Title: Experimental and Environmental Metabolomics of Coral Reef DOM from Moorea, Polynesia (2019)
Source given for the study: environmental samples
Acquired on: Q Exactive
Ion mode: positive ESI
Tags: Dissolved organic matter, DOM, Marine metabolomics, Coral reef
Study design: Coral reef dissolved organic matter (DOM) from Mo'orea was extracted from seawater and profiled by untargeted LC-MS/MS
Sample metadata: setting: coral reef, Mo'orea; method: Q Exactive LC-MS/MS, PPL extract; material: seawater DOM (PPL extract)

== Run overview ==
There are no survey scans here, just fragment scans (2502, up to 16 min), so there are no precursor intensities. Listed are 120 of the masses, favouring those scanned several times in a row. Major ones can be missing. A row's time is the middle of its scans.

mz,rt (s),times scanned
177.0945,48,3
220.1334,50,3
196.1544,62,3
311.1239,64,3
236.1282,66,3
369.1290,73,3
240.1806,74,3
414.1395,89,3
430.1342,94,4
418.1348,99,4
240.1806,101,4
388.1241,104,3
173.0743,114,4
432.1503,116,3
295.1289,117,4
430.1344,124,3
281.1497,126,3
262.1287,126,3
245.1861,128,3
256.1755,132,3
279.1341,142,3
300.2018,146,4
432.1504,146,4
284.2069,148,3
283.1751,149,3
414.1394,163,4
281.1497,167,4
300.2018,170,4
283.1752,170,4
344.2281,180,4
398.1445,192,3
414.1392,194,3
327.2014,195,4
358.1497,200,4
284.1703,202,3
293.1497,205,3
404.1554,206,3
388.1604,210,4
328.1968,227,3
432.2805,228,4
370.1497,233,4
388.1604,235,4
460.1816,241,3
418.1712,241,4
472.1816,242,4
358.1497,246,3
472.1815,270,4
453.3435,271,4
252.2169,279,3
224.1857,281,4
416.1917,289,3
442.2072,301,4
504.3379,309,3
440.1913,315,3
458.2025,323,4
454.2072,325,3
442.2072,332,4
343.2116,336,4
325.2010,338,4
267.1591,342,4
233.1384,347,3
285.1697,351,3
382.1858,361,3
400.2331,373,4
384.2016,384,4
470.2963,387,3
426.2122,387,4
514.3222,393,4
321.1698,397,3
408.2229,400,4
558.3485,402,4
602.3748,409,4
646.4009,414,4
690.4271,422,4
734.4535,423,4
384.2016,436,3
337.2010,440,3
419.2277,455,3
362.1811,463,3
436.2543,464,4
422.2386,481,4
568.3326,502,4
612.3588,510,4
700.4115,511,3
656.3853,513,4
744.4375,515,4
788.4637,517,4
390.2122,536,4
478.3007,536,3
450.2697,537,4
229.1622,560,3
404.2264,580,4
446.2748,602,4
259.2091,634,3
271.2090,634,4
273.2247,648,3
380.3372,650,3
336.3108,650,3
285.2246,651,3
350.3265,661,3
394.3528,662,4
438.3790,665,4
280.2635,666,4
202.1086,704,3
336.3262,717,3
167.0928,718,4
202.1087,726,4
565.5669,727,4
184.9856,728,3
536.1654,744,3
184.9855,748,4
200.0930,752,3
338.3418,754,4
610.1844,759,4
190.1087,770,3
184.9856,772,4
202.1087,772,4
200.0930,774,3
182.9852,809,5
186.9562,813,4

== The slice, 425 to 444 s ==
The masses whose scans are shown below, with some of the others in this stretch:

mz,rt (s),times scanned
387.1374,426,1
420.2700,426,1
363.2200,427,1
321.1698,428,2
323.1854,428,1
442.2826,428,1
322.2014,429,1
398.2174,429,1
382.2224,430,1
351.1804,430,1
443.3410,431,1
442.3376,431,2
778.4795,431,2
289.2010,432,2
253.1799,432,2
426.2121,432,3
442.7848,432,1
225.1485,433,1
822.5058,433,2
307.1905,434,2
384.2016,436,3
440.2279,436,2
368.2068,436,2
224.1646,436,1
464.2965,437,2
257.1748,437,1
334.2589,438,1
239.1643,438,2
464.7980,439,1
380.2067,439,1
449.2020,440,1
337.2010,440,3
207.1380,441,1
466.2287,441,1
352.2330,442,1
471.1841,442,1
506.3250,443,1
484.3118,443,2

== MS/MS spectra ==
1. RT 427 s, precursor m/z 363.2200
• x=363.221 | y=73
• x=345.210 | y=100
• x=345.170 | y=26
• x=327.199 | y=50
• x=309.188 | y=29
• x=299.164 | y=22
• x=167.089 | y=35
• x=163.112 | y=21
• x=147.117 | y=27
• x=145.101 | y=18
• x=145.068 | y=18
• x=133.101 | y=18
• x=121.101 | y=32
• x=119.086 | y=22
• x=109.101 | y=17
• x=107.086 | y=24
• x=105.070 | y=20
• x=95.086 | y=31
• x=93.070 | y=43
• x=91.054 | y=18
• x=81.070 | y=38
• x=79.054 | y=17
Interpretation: Best ion formula, uncertain: C18H35O5S+. This spectrum alone may not be enough to confirm it. Confidence 0.68.
Annotated peaks: m/z 79.054 C6H7+; m/z 81.070 C6H9+; m/z 91.054 C7H7+; m/z 93.070 C7H9+; m/z 95.086 C7H11+; m/z 105.070 C8H9+; m/z 107.086 C8H11+; m/z 109.101 C8H13+; m/z 119.086 C9H11+; m/z 121.101 C9H13+; m/z 133.101 C10H13+; m/z 145.068 C7H13OS+; m/z 145.101 C11H13+; m/z 147.117 C11H15+; m/z 163.112 C11H15O+; m/z 167.089 C10H15S+; m/z 309.188 C18H29O2S+; m/z 327.199 C18H31O3S+; m/z 345.210 C18H33O4S+; m/z 363.221 C18H35O5S+ (precursor)

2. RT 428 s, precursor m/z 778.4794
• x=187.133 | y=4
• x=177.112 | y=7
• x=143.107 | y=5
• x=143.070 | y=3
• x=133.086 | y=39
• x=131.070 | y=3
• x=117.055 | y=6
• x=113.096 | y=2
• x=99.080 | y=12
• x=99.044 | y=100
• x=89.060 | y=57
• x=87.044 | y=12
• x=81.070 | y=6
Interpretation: C35H72NO17+; most likely C35H68O17 as [M+NH4]+. No structure assigned. Confidence 0.99.
Annotated peaks: m/z 81.070 C6H9+; m/z 87.044 C4H7O2+; m/z 89.060 C4H9O2+; m/z 99.044 C5H7O2+; m/z 99.080 C6H11O+; m/z 117.055 C5H9O3+; m/z 133.086 C6H13O3+; m/z 143.107 C8H15O2+; m/z 177.112 C8H17O4+
Chance of each structure for C35H68O17 [M+NH4]+: 16% C#CCOCCOCCOCCOCCOCCOCCOCCOCCOCCOCCOCCOCCOCCOCCOCCOCCO; 84% something else

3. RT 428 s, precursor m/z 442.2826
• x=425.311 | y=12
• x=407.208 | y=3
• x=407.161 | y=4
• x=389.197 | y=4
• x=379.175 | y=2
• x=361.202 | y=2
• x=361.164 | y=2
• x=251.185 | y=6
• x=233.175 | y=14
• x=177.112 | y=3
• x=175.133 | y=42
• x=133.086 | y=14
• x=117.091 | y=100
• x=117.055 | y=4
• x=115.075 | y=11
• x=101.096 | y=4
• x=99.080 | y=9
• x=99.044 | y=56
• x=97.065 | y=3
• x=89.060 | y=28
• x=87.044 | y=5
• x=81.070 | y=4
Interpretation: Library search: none. No confident formula. Low-mass fragments fit 133.086 C6H13O3+, 117.091 C6H13O2+, 115.075 C6H11O2+, 99.080 C6H11O+, 99.044 C5H7O2+, 89.060 C4H9O2+.

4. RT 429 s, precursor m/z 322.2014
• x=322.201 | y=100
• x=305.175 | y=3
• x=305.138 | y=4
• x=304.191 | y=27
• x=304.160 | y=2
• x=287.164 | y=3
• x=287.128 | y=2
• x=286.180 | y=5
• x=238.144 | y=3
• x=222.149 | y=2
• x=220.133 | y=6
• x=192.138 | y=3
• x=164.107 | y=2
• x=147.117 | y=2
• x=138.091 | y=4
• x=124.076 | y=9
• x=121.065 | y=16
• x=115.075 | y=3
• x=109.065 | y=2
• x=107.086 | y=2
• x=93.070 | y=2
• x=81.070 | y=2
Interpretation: Composition C18H28NO4+; not identified further. Confidence 1.00.
Annotated peaks: m/z 81.070 C6H9+; m/z 93.070 C7H9+; m/z 107.086 C8H11+; m/z 109.065 C7H9O+; m/z 115.075 C6H11O2+; m/z 121.065 C8H9O+; m/z 124.076 C7H10NO+; m/z 138.091 C8H12NO+; m/z 147.117 C11H15+; m/z 164.107 C10H14NO+; m/z 192.138 C12H18NO+; m/z 220.133 C13H18NO2+; m/z 222.149 C13H20NO2+; m/z 238.144 C13H20NO3+; m/z 286.180 C18H24NO2+; m/z 287.164 C18H23O3+; m/z 304.191 C18H26NO3+; m/z 305.175 C18H25O4+; m/z 322.201 C18H28NO4+ (precursor)

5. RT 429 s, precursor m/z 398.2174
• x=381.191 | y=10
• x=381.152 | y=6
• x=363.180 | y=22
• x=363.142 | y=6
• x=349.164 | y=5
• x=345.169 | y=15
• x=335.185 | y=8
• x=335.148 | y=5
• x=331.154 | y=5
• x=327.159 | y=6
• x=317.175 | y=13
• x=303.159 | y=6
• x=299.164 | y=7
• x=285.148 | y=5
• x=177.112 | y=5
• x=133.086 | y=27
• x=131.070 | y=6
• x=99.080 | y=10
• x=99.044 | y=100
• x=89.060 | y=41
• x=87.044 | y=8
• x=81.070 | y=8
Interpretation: C20H32NO7+; most likely C20H28O7 as [M+NH4]+. No structure assigned. Confidence 0.98.
Annotated peaks: m/z 81.070 C6H9+; m/z 87.044 C4H7O2+; m/z 89.060 C4H9O2+; m/z 99.044 C5H7O2+; m/z 99.080 C6H11O+; m/z 131.070 C6H11O3+; m/z 133.086 C6H13O3+; m/z 177.112 C8H17O4+; m/z 285.148 C18H21O3+; m/z 299.164 C19H23O3+; m/z 303.159 C18H23O4+; m/z 317.175 C19H25O4+; m/z 327.159 C20H23O4+; m/z 331.154 C19H23O5+; m/z 335.185 C19H27O5+; m/z 345.169 C20H25O5+; m/z 349.164 C19H25O6+; m/z 363.180 C20H27O6+; m/z 381.191 C20H29O7+

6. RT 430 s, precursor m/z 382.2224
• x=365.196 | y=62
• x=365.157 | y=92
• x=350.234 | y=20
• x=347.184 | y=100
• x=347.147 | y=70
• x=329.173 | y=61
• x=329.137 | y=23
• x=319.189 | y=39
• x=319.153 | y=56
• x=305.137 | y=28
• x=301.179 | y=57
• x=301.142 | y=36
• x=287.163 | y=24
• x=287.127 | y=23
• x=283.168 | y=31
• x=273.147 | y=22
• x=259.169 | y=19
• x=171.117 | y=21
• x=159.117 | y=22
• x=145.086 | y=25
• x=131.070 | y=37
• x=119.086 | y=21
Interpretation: C20H32NO6+; most likely C20H28O6 as [M+NH4]+. No structure assigned.

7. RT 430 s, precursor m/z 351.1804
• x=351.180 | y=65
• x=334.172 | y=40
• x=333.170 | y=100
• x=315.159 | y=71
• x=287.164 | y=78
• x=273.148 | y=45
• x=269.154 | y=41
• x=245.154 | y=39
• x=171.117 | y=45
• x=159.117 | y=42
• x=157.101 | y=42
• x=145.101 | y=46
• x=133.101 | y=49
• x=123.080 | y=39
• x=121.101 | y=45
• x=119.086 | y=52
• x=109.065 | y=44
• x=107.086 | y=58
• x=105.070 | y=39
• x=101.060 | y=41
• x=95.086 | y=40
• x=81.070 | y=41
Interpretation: Composition C19H27O6+; not identified further. Confidence 1.00.
Annotated peaks: m/z 81.070 C6H9+; m/z 95.086 C7H11+; m/z 101.060 C5H9O2+; m/z 105.070 C8H9+; m/z 107.086 C8H11+; m/z 109.065 C7H9O+; m/z 119.086 C9H11+; m/z 121.101 C9H13+; m/z 123.080 C8H11O+; m/z 133.101 C10H13+; m/z 145.101 C11H13+; m/z 157.101 C12H13+; m/z 159.117 C12H15+; m/z 171.117 C13H15+; m/z 245.154 C16H21O2+; m/z 269.154 C18H21O2+; m/z 273.148 C17H21O3+; m/z 287.164 C18H23O3+; m/z 315.159 C19H23O4+; m/z 333.170 C19H25O5+; m/z 351.180 C19H27O6+ (precursor)

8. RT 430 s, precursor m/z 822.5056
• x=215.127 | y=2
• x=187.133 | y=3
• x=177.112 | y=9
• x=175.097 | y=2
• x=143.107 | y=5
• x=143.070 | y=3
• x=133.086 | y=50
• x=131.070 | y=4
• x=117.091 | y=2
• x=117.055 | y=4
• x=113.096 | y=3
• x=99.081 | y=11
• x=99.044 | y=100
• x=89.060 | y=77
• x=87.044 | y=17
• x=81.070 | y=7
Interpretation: C37H76NO18+; most likely C37H72O18 as [M+NH4]+. No structure assigned. Confidence 0.90.
Annotated peaks: m/z 81.070 C6H9+; m/z 87.044 C4H7O2+; m/z 89.060 C4H9O2+; m/z 99.044 C5H7O2+; m/z 99.081 C6H11O+; m/z 117.055 C5H9O3+; m/z 133.086 C6H13O3+; m/z 143.107 C8H15O2+; m/z 177.112 C8H17O4+

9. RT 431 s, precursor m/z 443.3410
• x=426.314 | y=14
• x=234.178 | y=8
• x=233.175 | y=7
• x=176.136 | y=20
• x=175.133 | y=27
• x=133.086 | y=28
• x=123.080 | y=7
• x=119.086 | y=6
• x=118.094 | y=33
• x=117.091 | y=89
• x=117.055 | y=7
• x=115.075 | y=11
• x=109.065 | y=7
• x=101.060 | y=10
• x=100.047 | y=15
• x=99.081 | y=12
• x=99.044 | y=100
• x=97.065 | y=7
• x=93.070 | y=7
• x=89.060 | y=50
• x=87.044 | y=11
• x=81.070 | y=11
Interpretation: Tentatively PPG (7), CC(O)COC(C)COC(C)COC(C)COC(C)COC(C)COC(C)CO or a related isomer (C21H44O8, [M+NH4]+). The selected precursor is its M+1 isotope peak. Confidence 0.51.

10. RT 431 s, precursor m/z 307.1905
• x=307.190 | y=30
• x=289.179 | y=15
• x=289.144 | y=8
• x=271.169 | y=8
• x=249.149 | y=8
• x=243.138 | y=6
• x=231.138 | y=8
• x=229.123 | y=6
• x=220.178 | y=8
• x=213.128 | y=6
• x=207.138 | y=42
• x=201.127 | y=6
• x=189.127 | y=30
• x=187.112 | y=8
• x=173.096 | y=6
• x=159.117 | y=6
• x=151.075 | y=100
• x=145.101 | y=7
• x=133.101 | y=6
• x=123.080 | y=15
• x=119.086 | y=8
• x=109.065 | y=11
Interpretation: Composition C18H27O4+; not identified further. Confidence 1.00.
Annotated peaks: m/z 109.065 C7H9O+; m/z 119.086 C9H11+; m/z 123.080 C8H11O+; m/z 133.101 C10H13+; m/z 145.101 C11H13+; m/z 151.075 C9H11O2+; m/z 159.117 C12H15+; m/z 173.096 C12H13O+; m/z 187.112 C13H15O+; m/z 189.127 C13H17O+; m/z 201.127 C14H17O+; m/z 207.138 C13H19O2+; m/z 213.128 C15H17O+; m/z 229.123 C15H17O2+; m/z 231.138 C15H19O2+; m/z 243.138 C16H19O2+; m/z 249.149 C15H21O3+; m/z 271.169 C18H23O2+; m/z 289.179 C18H25O3+; m/z 307.190 C18H27O4+ (precursor)

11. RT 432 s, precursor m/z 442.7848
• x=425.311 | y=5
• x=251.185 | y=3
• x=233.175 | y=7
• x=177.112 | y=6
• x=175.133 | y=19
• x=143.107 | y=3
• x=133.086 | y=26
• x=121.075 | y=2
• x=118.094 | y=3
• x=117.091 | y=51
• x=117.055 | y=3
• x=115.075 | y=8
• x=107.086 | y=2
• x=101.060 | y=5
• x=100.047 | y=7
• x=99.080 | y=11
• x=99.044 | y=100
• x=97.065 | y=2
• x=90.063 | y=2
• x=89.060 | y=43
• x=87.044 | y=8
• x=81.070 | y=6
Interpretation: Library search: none. No confident formula. Low-mass fragments fit 133.086 C6H13O3+, 117.091 C6H13O2+, 115.075 C6H11O2+, 101.060 C5H9O2+, 99.080 C6H11O+, 99.044 C5H7O2+, 89.060 C4H9O2+, 87.044 C4H7O2+, 81.070 C6H9+.

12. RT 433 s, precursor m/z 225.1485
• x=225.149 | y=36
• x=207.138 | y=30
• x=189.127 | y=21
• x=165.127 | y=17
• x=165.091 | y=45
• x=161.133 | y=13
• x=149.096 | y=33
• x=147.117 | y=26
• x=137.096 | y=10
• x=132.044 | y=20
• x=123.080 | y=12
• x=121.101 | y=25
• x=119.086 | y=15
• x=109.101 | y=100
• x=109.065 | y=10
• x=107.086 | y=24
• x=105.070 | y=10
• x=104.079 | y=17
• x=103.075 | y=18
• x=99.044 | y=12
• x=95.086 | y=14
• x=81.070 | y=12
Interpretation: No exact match. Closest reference: 7-methylidene-10-oxo-4-propan-2-ylundec-5-enoic acid, C=C(C=CC(CCC(=O)O)C(C)C)CCC(C)=O ([M+H]+ 253.1798), shifted by -28.0313 (-C2H4). So [M+H]+ of C13H20O3. The link is tentative.
Annotated peaks: m/z 81.070 C6H9+; m/z 95.086 C7H11+; m/z 99.044 C5H7O2+; m/z 105.070 C8H9+; m/z 107.086 C8H11+; m/z 109.065 C7H9O+; m/z 109.101 C8H13+; m/z 119.086 C9H11+; m/z 121.101 C9H13+; m/z 123.080 C8H11O+; m/z 137.096 C9H13O+; m/z 147.117 C11H15+; m/z 149.096 C10H13O+; m/z 161.133 C12H17+; m/z 165.091 C10H13O2+; m/z 165.127 C11H17O+; m/z 189.127 C13H17O+; m/z 207.138 C13H19O2+; m/z 225.149 C13H21O3+ (precursor)

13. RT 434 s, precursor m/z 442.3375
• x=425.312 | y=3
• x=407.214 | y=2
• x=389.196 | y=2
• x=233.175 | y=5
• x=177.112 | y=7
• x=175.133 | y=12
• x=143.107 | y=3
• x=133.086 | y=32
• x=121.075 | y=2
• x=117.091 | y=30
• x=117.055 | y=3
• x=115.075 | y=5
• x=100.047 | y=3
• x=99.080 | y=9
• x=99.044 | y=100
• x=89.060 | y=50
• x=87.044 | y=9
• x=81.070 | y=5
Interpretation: Tentatively PPG (7), CC(O)COC(C)COC(C)COC(C)COC(C)COC(C)COC(C)CO or a related isomer (C21H44O8, [M+NH4]+). Confidence 0.56.
Annotated peaks: m/z 81.070 C6H9+; m/z 87.044 C4H7O2+; m/z 89.060 C4H9O2+; m/z 99.044 C5H7O2+; m/z 99.080 C6H11O+; m/z 115.075 C6H11O2+; m/z 117.091 C6H13O2+; m/z 133.086 C6H13O3+; m/z 175.133 C9H19O3+; m/z 177.112 C8H17O4+; m/z 233.175 C12H25O4+

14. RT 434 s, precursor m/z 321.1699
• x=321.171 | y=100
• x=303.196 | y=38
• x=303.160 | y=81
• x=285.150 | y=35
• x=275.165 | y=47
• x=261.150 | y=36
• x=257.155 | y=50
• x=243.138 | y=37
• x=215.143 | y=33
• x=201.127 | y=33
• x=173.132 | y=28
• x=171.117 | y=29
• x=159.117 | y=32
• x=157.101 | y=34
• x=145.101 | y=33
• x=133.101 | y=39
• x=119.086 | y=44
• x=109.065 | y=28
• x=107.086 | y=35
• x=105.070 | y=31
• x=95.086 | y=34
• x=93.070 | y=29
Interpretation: Composition C18H25O5+; not identified further. Confidence 1.00.
Annotated peaks: m/z 93.070 C7H9+; m/z 95.086 C7H11+; m/z 105.070 C8H9+; m/z 107.086 C8H11+; m/z 109.065 C7H9O+; m/z 119.086 C9H11+; m/z 133.101 C10H13+; m/z 145.101 C11H13+; m/z 157.101 C12H13+; m/z 159.117 C12H15+; m/z 171.117 C13H15+; m/z 173.132 C13H17+; m/z 201.127 C14H17O+; m/z 215.143 C15H19O+; m/z 243.138 C16H19O2+; m/z 257.155 C17H21O2+; m/z 261.150 C16H21O3+; m/z 275.165 C17H23O3+; m/z 285.150 C18H21O3+; m/z 303.160 C18H23O4+; m/z 321.171 C18H25O5+ (precursor)

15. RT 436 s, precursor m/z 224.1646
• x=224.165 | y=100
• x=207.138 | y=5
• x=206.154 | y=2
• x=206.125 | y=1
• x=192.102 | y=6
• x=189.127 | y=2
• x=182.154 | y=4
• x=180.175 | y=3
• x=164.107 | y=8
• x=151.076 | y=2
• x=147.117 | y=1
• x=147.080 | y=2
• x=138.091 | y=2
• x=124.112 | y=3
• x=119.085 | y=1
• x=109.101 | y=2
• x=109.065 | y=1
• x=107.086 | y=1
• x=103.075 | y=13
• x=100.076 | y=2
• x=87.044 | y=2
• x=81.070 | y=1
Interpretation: Composition C13H22NO2+; not identified further. Confidence 0.98.
Annotated peaks: m/z 81.070 C6H9+; m/z 87.044 C4H7O2+; m/z 100.076 C5H10NO+; m/z 103.075 C5H11O2+; m/z 107.086 C8H11+; m/z 109.065 C7H9O+; m/z 109.101 C8H13+; m/z 119.085 C9H11+; m/z 124.112 C8H14N+; m/z 138.091 C8H12NO+; m/z 147.080 C10H11O+; m/z 147.117 C11H15+; m/z 151.076 C9H11O2+; m/z 164.107 C10H14NO+; m/z 180.175 C12H22N+; m/z 182.154 C11H20NO+; m/z 189.127 C13H17O+; m/z 206.154 C13H20NO+; m/z 207.138 C13H19O2+; m/z 224.165 C13H22NO2+ (precursor)

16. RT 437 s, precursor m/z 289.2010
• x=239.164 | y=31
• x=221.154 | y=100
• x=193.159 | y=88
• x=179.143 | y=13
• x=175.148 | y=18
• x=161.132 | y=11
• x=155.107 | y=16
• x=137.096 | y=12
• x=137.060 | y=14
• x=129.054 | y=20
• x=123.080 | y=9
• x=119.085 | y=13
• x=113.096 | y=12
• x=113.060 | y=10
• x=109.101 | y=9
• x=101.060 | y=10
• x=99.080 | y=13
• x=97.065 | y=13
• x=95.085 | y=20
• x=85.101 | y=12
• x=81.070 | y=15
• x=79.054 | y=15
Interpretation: C15H29O5+; most likely C15H28O5 as [M+H]+. No structure assigned. Confidence 1.00.
Annotated peaks: m/z 79.054 C6H7+; m/z 81.070 C6H9+; m/z 85.101 C6H13+; m/z 95.085 C7H11+; m/z 97.065 C6H9O+; m/z 99.080 C6H11O+; m/z 101.060 C5H9O2+; m/z 109.101 C8H13+; m/z 113.060 C6H9O2+; m/z 113.096 C7H13O+; m/z 119.085 C9H11+; m/z 123.080 C8H11O+; m/z 129.054 C6H9O3+; m/z 137.060 C8H9O2+; m/z 137.096 C9H13O+; m/z 155.107 C9H15O2+; m/z 161.132 C12H17+; m/z 175.148 C13H19+; m/z 179.143 C12H19O+; m/z 193.159 C13H21O+; m/z 221.154 C14H21O2+; m/z 239.164 C14H23O3+

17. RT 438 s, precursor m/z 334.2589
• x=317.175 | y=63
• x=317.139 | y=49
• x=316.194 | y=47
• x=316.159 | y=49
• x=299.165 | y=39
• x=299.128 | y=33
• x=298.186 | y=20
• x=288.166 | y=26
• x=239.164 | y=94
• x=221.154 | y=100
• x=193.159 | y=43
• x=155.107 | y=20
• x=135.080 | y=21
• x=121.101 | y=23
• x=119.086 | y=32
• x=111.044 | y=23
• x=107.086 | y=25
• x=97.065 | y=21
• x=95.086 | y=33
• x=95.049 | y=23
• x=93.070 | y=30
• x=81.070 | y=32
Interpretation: C17H36NO5+; most likely C17H32O5 as [M+NH4]+. No structure assigned. Confidence 0.85.
Annotated peaks: m/z 81.070 C6H9+; m/z 93.070 C7H9+; m/z 95.049 C6H7O+; m/z 95.086 C7H11+; m/z 97.065 C6H9O+; m/z 107.086 C8H11+; m/z 111.044 C6H7O2+; m/z 119.086 C9H11+; m/z 121.101 C9H13+; m/z 135.080 C9H11O+; m/z 155.107 C9H15O2+; m/z 221.154 C14H21O2+; m/z 239.164 C14H23O3+

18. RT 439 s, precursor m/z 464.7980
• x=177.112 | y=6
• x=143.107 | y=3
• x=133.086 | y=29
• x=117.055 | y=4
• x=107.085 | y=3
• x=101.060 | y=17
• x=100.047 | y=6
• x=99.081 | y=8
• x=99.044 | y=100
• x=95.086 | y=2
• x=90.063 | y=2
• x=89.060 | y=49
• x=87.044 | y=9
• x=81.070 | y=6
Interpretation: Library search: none. No confident formula. Low-mass fragments fit 133.086 C6H13O3+, 101.060 C5H9O2+, 99.081 C6H11O+, 99.044 C5H7O2+, 89.060 C4H9O2+, 87.044 C4H7O2+, 81.070 C6H9+.

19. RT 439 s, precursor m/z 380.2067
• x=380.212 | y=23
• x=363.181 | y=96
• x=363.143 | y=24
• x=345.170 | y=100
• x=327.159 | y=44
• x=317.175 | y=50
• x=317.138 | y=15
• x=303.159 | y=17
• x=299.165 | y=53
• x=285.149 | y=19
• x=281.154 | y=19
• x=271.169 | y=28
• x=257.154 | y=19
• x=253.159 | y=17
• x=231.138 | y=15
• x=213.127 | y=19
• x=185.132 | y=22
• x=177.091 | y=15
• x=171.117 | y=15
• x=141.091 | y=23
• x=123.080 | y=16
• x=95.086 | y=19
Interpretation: C20H30NO6+; most likely C20H26O6 as [M+NH4]+. No structure assigned. Confidence 0.97.
Annotated peaks: m/z 95.086 C7H11+; m/z 123.080 C8H11O+; m/z 141.091 C8H13O2+; m/z 171.117 C13H15+; m/z 177.091 C11H13O2+; m/z 185.132 C14H17+; m/z 213.127 C15H17O+; m/z 231.138 C15H19O2+; m/z 253.159 C18H21O+; m/z 257.154 C17H21O2+; m/z 271.169 C18H23O2+; m/z 281.154 C19H21O2+; m/z 285.149 C18H21O3+; m/z 299.165 C19H23O3+; m/z 303.159 C18H23O4+; m/z 317.138 C18H21O5+; m/z 317.175 C19H25O4+; m/z 327.159 C20H23O4+; m/z 345.170 C20H25O5+; m/z 363.181 C20H27O6+

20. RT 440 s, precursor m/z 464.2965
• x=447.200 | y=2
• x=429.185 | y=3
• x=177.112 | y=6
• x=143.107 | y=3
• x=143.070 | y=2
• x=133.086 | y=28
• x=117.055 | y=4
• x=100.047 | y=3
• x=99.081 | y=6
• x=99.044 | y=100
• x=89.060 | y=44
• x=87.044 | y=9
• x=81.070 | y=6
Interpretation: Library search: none. Ranked ion formulas (unconfirmed): C21H42N3O8+ 0.17. Low-mass fragments fit 133.086 C6H13O3+, 99.081 C6H11O+, 99.044 C5H7O2+, 89.060 C4H9O2+, 87.044 C4H7O2+, 81.070 C6H9+.

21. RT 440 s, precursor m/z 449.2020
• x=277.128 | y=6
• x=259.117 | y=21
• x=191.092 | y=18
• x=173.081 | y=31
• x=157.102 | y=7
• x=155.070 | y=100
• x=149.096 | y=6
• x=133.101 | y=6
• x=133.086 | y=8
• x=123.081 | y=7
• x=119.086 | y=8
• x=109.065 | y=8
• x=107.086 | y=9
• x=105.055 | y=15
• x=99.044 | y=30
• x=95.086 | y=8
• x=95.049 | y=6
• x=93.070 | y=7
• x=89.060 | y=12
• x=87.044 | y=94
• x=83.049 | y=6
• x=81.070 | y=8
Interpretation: Tentatively CC(O)CC(=O)OC(C)CC(=O)OC(C)CC(=O)OC(C)CC(=O)OC(C)CC(=O)O or a related isomer (C20H32O11, [M+H]+). Confidence 0.51. Class: Carboxylic acids and derivatives.
Annotated peaks: m/z 81.070 C6H9+; m/z 83.049 C5H7O+; m/z 87.044 C4H7O2+; m/z 89.060 C4H9O2+; m/z 93.070 C7H9+; m/z 95.049 C6H7O+; m/z 95.086 C7H11+; m/z 99.044 C5H7O2+; m/z 105.055 C4H9O3+; m/z 107.086 C8H11+; m/z 109.065 C7H9O+; m/z 119.086 C9H11+; m/z 123.081 C8H11O+; m/z 133.086 C6H13O3+; m/z 133.101 C10H13+; m/z 149.096 C10H13O+; m/z 155.070 C8H11O3+; m/z 157.102 C12H13+; m/z 173.081 C8H13O4+; m/z 191.092 C8H15O5+; m/z 259.117 C12H19O6+; m/z 277.128 C12H21O7+
Chance of each structure for C20H32O11 [M+H]+: 31% CC(O)CC(=O)OC(C)CC(=O)OC(C)CC(=O)OC(C)CC(=O)OC(C)CC(=O)O; 69% something else

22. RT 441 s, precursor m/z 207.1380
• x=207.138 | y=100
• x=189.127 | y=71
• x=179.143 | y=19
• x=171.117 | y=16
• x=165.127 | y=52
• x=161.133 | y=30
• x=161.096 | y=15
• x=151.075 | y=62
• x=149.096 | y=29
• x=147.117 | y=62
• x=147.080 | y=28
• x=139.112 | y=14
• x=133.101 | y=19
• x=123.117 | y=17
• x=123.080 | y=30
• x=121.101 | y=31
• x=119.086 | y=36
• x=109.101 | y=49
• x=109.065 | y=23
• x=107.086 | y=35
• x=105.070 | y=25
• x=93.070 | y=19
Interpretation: Composition C13H19O2+; not identified further. Confidence 1.00.
Annotated peaks: m/z 93.070 C7H9+; m/z 105.070 C8H9+; m/z 107.086 C8H11+; m/z 109.065 C7H9O+; m/z 109.101 C8H13+; m/z 119.086 C9H11+; m/z 121.101 C9H13+; m/z 123.080 C8H11O+; m/z 123.117 C9H15+; m/z 133.101 C10H13+; m/z 139.112 C9H15O+; m/z 147.080 C10H11O+; m/z 147.117 C11H15+; m/z 149.096 C10H13O+; m/z 151.075 C9H11O2+; m/z 161.096 C11H13O+; m/z 161.133 C12H17+; m/z 165.127 C11H17O+; m/z 171.117 C13H15+; m/z 179.143 C12H19O+; m/z 189.127 C13H17O+; m/z 207.138 C13H19O2+ (precursor)

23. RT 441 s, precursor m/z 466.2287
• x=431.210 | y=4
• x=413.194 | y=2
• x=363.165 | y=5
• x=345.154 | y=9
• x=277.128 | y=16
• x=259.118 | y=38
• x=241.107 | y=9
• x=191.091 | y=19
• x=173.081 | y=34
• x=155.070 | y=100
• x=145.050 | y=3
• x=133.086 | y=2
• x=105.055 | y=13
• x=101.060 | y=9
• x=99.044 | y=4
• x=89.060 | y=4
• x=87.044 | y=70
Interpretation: Comes out with scan 21, and the two masses fit one molecule, C20H32O11, as [M+H]+ there and [M+NH4]+ here. Likely CC(O)CC(=O)OC(C)CC(=O)OC(C)CC(=O)OC(C)CC(=O)OC(C)CC(=O)O (C20H32O11, [M+NH4]+). Confidence 0.73.
Annotated peaks: m/z 87.044 C4H7O2+; m/z 101.060 C5H9O2+; m/z 105.055 C4H9O3+; m/z 155.070 C8H11O3+; m/z 173.081 C8H13O4+; m/z 191.091 C8H15O5+; m/z 241.107 C12H17O5+; m/z 259.118 C12H19O6+; m/z 277.128 C12H21O7+; m/z 345.154 C16H25O8+; m/z 363.165 C16H27O9+
Chance of each structure for C20H32O11 [M+NH4]+: 73% CC(O)CC(=O)OC(C)CC(=O)OC(C)CC(=O)OC(C)CC(=O)OC(C)CC(=O)O; 27% something else

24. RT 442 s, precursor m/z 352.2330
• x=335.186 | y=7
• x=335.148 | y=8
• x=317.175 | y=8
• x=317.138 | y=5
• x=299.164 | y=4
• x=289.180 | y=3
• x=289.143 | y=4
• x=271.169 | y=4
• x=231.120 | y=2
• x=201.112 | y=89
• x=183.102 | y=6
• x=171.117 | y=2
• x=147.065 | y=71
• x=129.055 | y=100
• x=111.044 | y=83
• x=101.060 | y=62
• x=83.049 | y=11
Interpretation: C16H34NO7+; most likely C16H30O7 as [M+NH4]+. No structure assigned. Confidence 0.99. Class: Fatty Acyls.
Annotated peaks: m/z 83.049 C5H7O+; m/z 101.060 C5H9O2+; m/z 111.044 C6H7O2+; m/z 129.055 C6H9O3+; m/z 147.065 C6H11O4+; m/z 183.102 C10H15O3+

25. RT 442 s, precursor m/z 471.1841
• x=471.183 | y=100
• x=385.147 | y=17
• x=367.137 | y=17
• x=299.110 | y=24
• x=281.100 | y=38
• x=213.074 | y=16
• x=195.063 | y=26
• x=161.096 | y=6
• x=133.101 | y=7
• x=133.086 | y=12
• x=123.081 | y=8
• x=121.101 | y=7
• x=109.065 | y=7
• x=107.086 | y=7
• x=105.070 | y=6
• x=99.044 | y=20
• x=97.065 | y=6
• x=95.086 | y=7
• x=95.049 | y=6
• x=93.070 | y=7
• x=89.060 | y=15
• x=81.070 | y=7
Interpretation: Comes out with scan 23, and together they fit one molecule, C20H32O11, as [M+NH4]+ there and [M+Na]+ here. So this ion is probably C20H32NaO11+.
Annotated peaks: m/z 81.070 C6H9+; m/z 89.060 C4H9O2+; m/z 93.070 C7H9+; m/z 95.049 C6H7O+; m/z 95.086 C7H11+; m/z 97.065 C6H9O+; m/z 99.044 C5H7O2+; m/z 105.070 C8H9+; m/z 107.086 C8H11+; m/z 109.065 C7H9O+; m/z 121.101 C9H13+; m/z 123.081 C8H11O+; m/z 133.086 C6H13O3+; m/z 133.101 C10H13+; m/z 161.096 C11H13O+; m/z 195.063 C8H12NaO4+; m/z 213.074 C8H14NaO5+; m/z 281.100 C12H18NaO6+; m/z 299.110 C12H20NaO7+; m/z 367.137 C16H24NaO8+; m/z 385.147 C16H26NaO9+; m/z 471.183 C20H32NaO11+ (precursor)
Chance of each structure for C20H32O11 [M+Na]+: 34% CC(O)CC(=O)OC(C)CC(=O)OC(C)CC(=O)OC(C)CC(=O)OC(C)CC(=O)O; 3% COCOC(C=CC(=O)O)C(C)OC(=O)C=CC(OCOC)C(C)OC(=O)CC(C)O; 63% something else

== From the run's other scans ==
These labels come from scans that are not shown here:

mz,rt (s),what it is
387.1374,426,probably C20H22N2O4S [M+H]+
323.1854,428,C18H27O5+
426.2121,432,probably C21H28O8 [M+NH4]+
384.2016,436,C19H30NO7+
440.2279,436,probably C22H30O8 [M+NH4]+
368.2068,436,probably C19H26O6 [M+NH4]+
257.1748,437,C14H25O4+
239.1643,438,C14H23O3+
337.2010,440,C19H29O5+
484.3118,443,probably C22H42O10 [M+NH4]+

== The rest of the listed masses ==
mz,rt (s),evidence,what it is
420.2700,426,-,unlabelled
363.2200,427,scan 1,tentatively C18H35O5S+
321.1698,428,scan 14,C18H25O5+
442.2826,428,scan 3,unlabelled
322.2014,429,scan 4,C18H28NO4+
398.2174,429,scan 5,probably C20H28O7 [M+NH4]+
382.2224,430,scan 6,probably C20H28O6 [M+NH4]+
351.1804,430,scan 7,C19H27O6+
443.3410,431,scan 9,perhaps an isotope peak of C21H48NO8+
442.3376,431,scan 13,"tentatively PPG (7) or an isomer, C21H44O8 [M+NH4]+, usually a lab contaminant"
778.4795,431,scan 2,"probably C35H68O17 [M+NH4]+, in a PEG-type series, so probably a contaminant"
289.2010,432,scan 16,probably C15H28O5 [M+H]+
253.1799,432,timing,probably [M+H-2H2O]+ of the molecule that gives 289.2010 (C15H28O5)
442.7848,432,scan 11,unlabelled
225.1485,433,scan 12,probably C13H20O3 [M+H]+
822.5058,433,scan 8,"probably C37H72O18 [M+NH4]+, in a PEG-type series, so probably a contaminant"
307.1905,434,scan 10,C18H27O4+
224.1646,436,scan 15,C13H22NO2+
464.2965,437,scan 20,unlabelled
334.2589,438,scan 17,probably C17H32O5 [M+NH4]+
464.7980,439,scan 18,unlabelled
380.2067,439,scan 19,probably C20H26O6 [M+NH4]+
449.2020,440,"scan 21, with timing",probably [M+H]+ of the molecule that gives 466.2287 (C20H32O11)
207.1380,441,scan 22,C13H19O2+
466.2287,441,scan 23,"likely CC(O)CC(=O)OC(C)CC(=O)OC(C)CC(=O)OC(C)CC(=O)OC(C)CC(=O)O, C20H32O11 [M+NH4]+"
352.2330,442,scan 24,probably C16H30O7 [M+NH4]+
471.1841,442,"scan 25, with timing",probably [M+Na]+ of the molecule that gives 466.2287 (C20H32O11)
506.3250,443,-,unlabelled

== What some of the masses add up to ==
- At 432 s, 2 masses probably come from one molecule, C15H28O5: 289.2010 [M+H]+ and 253.1799 [M+H-2H2O]+.
- At 441 s, 3 masses probably come from one molecule, likely CC(O)CC(=O)OC(C)CC(=O)OC(C)CC(=O)OC(C)CC(=O)OC(C)CC(=O)O (C20H32O11): 466.2287 [M+NH4]+, 449.2020 [M+H]+ and 471.1841 [M+Na]+.